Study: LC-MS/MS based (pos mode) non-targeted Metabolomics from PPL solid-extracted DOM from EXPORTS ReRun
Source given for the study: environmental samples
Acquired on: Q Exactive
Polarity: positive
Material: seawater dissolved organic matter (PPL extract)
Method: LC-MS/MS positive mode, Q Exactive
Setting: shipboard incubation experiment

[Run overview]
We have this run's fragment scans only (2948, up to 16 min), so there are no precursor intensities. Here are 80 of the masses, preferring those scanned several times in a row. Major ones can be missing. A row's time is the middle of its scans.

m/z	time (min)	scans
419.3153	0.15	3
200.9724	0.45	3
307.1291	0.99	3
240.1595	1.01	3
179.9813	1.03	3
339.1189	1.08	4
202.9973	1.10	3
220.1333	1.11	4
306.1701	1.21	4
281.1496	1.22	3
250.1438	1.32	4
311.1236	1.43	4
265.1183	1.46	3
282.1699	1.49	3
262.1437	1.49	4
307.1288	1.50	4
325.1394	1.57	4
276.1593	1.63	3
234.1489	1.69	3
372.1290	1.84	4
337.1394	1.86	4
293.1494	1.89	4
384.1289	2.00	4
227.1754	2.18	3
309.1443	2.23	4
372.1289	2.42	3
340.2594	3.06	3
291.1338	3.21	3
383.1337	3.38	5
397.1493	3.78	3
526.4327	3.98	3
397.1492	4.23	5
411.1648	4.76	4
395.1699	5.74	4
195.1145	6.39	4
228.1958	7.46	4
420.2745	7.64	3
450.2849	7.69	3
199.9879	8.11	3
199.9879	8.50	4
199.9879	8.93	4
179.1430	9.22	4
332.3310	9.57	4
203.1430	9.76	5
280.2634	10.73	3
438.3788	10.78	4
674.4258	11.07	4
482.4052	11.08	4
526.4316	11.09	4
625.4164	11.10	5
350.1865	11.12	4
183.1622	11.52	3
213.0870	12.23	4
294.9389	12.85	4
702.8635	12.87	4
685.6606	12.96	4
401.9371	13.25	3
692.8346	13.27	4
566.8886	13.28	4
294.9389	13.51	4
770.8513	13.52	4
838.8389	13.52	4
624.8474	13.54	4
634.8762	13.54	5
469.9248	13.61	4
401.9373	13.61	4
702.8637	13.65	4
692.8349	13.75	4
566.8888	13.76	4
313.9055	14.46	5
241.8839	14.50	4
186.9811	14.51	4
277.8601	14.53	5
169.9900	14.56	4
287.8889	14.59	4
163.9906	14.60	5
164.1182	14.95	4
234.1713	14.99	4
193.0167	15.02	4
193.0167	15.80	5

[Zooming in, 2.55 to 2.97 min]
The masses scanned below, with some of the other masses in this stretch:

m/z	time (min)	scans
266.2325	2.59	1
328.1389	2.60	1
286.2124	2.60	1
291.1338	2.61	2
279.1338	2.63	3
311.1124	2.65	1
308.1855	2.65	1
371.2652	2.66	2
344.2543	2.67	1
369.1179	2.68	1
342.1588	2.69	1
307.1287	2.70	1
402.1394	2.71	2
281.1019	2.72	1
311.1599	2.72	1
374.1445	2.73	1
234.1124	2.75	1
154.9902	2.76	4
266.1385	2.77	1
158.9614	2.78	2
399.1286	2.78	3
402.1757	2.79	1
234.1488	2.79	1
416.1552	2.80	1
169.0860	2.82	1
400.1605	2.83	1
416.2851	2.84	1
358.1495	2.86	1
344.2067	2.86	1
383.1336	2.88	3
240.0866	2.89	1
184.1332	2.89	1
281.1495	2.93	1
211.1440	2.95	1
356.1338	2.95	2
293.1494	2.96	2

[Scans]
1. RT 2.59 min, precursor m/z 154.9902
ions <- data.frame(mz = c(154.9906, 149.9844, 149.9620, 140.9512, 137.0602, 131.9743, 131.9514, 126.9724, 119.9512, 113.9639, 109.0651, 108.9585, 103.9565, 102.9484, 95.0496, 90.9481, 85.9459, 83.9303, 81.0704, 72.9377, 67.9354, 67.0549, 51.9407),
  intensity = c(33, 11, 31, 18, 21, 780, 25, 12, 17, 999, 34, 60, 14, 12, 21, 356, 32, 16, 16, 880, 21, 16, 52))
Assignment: Reads as inorganic or metal-containing ion. (p = 0.80)

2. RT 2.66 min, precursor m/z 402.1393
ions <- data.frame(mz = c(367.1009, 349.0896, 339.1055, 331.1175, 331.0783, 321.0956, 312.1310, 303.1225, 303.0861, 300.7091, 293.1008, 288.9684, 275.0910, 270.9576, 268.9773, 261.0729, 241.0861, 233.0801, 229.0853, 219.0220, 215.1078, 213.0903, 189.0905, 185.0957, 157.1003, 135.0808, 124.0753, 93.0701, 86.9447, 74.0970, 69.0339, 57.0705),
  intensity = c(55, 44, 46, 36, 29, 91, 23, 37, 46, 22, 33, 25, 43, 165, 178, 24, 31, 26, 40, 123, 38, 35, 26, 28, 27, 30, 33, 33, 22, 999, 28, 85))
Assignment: Best ion formula, uncertain: C17H24NO10+. This ion alone may not settle the call. (p = 0.72)

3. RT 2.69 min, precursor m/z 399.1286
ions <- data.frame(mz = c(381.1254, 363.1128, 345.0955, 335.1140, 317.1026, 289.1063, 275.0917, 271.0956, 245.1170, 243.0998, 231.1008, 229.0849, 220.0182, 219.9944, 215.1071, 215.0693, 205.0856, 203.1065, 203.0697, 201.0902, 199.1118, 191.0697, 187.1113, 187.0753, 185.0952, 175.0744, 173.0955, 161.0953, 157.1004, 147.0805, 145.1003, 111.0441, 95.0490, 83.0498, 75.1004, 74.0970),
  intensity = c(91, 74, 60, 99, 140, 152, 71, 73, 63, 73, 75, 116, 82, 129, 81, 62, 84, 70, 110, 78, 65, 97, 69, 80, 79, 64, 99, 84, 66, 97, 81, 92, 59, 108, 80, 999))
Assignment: Best ion formula, uncertain: C18H23O10+. This scan alone may not settle the call. Some main peaks are unassigned, so the spectrum may be mixed.

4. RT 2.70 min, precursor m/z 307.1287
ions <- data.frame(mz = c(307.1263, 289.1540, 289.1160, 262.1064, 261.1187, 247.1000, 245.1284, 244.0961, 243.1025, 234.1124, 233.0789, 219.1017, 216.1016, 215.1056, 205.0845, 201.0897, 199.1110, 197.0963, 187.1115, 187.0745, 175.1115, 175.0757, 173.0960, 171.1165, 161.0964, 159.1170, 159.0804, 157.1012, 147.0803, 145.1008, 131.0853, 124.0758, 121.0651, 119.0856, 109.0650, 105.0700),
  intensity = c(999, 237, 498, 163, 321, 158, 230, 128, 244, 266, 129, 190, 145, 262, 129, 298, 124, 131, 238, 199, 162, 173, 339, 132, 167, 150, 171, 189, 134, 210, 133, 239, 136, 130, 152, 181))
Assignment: Low-mass fragments fit 159.0804 C11H11O+, 157.1012 C12H13+, 124.0758 C7H10NO+, 109.0650 C7H9O+, 105.0700 C8H9+.

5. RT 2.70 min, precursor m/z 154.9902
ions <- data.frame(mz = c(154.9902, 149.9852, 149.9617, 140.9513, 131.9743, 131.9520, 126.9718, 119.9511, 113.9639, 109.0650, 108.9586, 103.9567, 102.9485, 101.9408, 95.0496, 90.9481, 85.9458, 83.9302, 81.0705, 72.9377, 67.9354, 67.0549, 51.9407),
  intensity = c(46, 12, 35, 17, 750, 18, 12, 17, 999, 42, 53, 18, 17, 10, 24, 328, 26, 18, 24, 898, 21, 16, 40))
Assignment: Reads as inorganic or metal-containing ion. (p = 0.80)

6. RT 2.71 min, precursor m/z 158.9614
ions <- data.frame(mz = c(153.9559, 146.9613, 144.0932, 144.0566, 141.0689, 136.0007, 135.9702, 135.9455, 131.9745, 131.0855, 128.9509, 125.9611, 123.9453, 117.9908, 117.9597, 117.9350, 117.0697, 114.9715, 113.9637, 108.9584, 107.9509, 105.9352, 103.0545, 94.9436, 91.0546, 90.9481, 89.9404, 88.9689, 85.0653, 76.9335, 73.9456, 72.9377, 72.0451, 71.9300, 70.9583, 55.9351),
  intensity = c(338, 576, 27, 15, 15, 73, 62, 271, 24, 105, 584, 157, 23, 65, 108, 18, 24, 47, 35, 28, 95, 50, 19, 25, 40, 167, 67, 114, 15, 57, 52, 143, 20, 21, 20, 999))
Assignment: Reads as salt cluster ion. (p = 0.80)

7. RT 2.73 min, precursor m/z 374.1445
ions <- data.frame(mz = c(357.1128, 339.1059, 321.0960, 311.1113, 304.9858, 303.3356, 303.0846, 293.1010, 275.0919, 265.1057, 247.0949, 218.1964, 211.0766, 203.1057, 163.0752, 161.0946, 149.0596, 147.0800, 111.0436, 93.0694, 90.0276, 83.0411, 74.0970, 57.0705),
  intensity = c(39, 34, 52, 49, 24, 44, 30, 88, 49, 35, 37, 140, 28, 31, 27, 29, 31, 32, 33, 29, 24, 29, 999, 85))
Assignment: The ion is C16H24NO9+. This ion alone may not settle the call. (p = 0.94)

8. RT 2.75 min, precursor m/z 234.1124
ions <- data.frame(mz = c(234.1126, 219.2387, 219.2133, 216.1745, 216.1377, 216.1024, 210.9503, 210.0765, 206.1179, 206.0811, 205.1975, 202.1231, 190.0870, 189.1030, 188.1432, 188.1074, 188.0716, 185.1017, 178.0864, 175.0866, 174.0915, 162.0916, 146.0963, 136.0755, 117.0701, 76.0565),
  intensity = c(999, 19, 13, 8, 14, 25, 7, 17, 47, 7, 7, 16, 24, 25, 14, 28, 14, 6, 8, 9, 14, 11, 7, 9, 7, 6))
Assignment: The ion is C13H16NO3+. (p = 0.99)

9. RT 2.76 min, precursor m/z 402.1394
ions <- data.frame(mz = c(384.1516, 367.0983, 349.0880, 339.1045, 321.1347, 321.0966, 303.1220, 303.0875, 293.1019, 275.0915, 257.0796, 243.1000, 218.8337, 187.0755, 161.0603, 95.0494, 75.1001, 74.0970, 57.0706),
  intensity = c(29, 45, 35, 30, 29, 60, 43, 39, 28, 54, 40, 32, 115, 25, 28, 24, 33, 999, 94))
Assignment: Best ion formula, uncertain: C17H24NO10+. This ion alone may not settle the call. (p = 0.67)

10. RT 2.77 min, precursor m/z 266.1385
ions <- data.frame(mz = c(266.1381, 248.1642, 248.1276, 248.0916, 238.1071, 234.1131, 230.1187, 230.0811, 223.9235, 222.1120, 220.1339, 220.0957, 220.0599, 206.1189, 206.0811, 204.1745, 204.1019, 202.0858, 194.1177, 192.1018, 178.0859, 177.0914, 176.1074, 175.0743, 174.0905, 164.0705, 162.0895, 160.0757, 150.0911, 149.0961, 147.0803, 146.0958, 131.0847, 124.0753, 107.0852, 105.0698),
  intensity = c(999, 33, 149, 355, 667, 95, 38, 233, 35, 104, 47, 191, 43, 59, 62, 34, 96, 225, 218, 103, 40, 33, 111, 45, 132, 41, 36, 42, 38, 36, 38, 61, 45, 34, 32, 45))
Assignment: Peaks explained: 238.1071 C12H16NO4+, 204.1019 C12H14NO2+, 202.0858 C12H12NO2+, 194.1177 C11H16NO2+, 192.1018 C11H14NO2+, 176.1074 C11H14NO+. The ion is C14H20NO4+. (p = 0.99)

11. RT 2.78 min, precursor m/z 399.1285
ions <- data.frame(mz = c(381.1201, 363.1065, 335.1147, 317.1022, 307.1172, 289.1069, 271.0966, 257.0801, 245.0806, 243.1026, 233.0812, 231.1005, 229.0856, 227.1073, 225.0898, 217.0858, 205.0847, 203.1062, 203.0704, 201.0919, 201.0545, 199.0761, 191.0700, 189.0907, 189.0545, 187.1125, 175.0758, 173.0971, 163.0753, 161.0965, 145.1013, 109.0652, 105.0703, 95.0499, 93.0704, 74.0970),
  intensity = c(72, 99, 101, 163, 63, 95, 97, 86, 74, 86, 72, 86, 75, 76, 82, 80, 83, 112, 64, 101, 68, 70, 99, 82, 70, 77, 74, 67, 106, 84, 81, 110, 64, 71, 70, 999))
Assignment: Peaks explained: 317.1022 C17H17O6+, 203.1062 C13H15O2+, 163.0753 C10H11O2+, 109.0652 C7H9O+. Best ion formula, uncertain: C18H23O10+. Some main peaks are unassigned, so the spectrum may be mixed.

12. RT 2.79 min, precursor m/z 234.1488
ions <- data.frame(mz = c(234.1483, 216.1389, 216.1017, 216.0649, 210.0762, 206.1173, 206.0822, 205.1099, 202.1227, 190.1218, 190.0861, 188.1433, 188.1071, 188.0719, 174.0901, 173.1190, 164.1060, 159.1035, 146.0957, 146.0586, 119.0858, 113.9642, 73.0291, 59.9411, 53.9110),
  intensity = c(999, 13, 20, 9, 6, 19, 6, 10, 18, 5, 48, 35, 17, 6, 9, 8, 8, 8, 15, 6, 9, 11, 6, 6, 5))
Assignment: The ion is C14H20NO2+. (p = 0.99)

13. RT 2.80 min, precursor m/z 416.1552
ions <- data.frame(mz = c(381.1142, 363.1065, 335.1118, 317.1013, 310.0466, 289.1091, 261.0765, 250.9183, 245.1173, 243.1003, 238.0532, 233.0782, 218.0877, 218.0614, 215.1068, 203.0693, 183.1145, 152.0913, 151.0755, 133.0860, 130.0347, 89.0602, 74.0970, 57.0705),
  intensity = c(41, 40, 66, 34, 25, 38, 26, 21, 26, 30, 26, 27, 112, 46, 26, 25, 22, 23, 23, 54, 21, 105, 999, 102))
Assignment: Best ion formula, uncertain: C18H26NO10+. This scan alone may not settle the call. (p = 0.87)

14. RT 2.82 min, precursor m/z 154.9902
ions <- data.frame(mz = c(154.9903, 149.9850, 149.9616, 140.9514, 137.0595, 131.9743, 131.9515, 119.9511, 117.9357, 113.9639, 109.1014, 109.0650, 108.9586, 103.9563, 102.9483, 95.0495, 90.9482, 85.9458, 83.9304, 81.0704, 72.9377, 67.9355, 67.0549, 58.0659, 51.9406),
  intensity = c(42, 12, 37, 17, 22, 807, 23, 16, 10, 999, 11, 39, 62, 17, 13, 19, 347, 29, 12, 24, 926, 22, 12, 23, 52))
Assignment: Reads as inorganic or metal-containing ion. (p = 0.80)

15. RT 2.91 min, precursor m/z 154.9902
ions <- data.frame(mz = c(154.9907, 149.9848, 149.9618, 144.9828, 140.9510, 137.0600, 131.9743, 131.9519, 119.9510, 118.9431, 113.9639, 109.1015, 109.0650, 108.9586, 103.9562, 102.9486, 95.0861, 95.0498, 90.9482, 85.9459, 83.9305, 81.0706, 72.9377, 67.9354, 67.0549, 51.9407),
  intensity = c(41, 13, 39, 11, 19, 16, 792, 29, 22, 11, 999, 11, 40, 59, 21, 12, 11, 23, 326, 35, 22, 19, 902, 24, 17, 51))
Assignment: Reads as inorganic or metal-containing ion. (p = 0.80)

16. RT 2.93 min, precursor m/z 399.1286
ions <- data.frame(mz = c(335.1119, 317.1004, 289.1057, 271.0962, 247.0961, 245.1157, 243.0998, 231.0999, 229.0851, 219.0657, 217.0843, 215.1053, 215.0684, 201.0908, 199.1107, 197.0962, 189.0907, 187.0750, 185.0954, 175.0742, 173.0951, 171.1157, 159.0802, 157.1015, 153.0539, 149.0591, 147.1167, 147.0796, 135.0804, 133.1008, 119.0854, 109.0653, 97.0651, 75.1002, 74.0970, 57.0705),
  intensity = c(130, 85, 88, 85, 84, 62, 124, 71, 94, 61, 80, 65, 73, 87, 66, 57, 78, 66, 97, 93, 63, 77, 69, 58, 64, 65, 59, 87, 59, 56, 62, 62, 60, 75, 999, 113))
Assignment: The ion is C18H23O10+. This scan alone may not settle the call. Some main peaks are unassigned, so the spectrum may be mixed.

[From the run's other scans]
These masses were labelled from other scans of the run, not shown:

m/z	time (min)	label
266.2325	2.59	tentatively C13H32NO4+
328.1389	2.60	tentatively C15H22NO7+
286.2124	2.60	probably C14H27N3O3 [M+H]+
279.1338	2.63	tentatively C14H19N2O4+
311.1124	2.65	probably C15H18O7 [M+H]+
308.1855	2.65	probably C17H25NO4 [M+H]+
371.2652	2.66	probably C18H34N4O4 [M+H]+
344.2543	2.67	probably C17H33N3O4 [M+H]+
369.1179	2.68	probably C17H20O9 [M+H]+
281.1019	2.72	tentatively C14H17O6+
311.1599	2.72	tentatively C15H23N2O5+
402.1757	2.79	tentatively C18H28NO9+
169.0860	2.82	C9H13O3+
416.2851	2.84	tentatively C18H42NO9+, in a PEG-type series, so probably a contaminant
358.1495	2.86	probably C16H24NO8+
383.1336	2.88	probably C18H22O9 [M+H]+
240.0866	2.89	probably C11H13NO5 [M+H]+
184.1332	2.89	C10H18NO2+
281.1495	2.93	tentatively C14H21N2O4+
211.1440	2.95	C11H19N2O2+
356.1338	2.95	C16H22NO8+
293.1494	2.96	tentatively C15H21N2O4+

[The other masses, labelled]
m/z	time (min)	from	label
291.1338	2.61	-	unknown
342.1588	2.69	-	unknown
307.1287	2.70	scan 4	unknown
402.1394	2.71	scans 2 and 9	tentatively C17H24NO10+
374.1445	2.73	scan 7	probably C16H24NO9+
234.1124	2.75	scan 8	C13H16NO3+
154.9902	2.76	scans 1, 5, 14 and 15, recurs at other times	probably an inorganic or metal-containing ion (perhaps background, or a peak's tail)
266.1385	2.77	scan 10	C14H20NO4+
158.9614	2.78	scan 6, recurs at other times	probably a salt cluster ion (perhaps background, or a peak's tail)
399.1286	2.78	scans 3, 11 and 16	tentatively C18H23O10+ (the spectrum may be mixed)
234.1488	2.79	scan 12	C14H20NO2+
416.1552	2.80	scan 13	tentatively C18H26NO10+
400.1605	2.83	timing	probably [M+NH4]+ of the molecule that gives 383.1336 (C18H22O9)
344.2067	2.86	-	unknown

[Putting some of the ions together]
- At 2.88 min, 2 masses probably come from one molecule, C18H22O9: 383.1336 [M+H]+ and 400.1605 [M+NH4]+.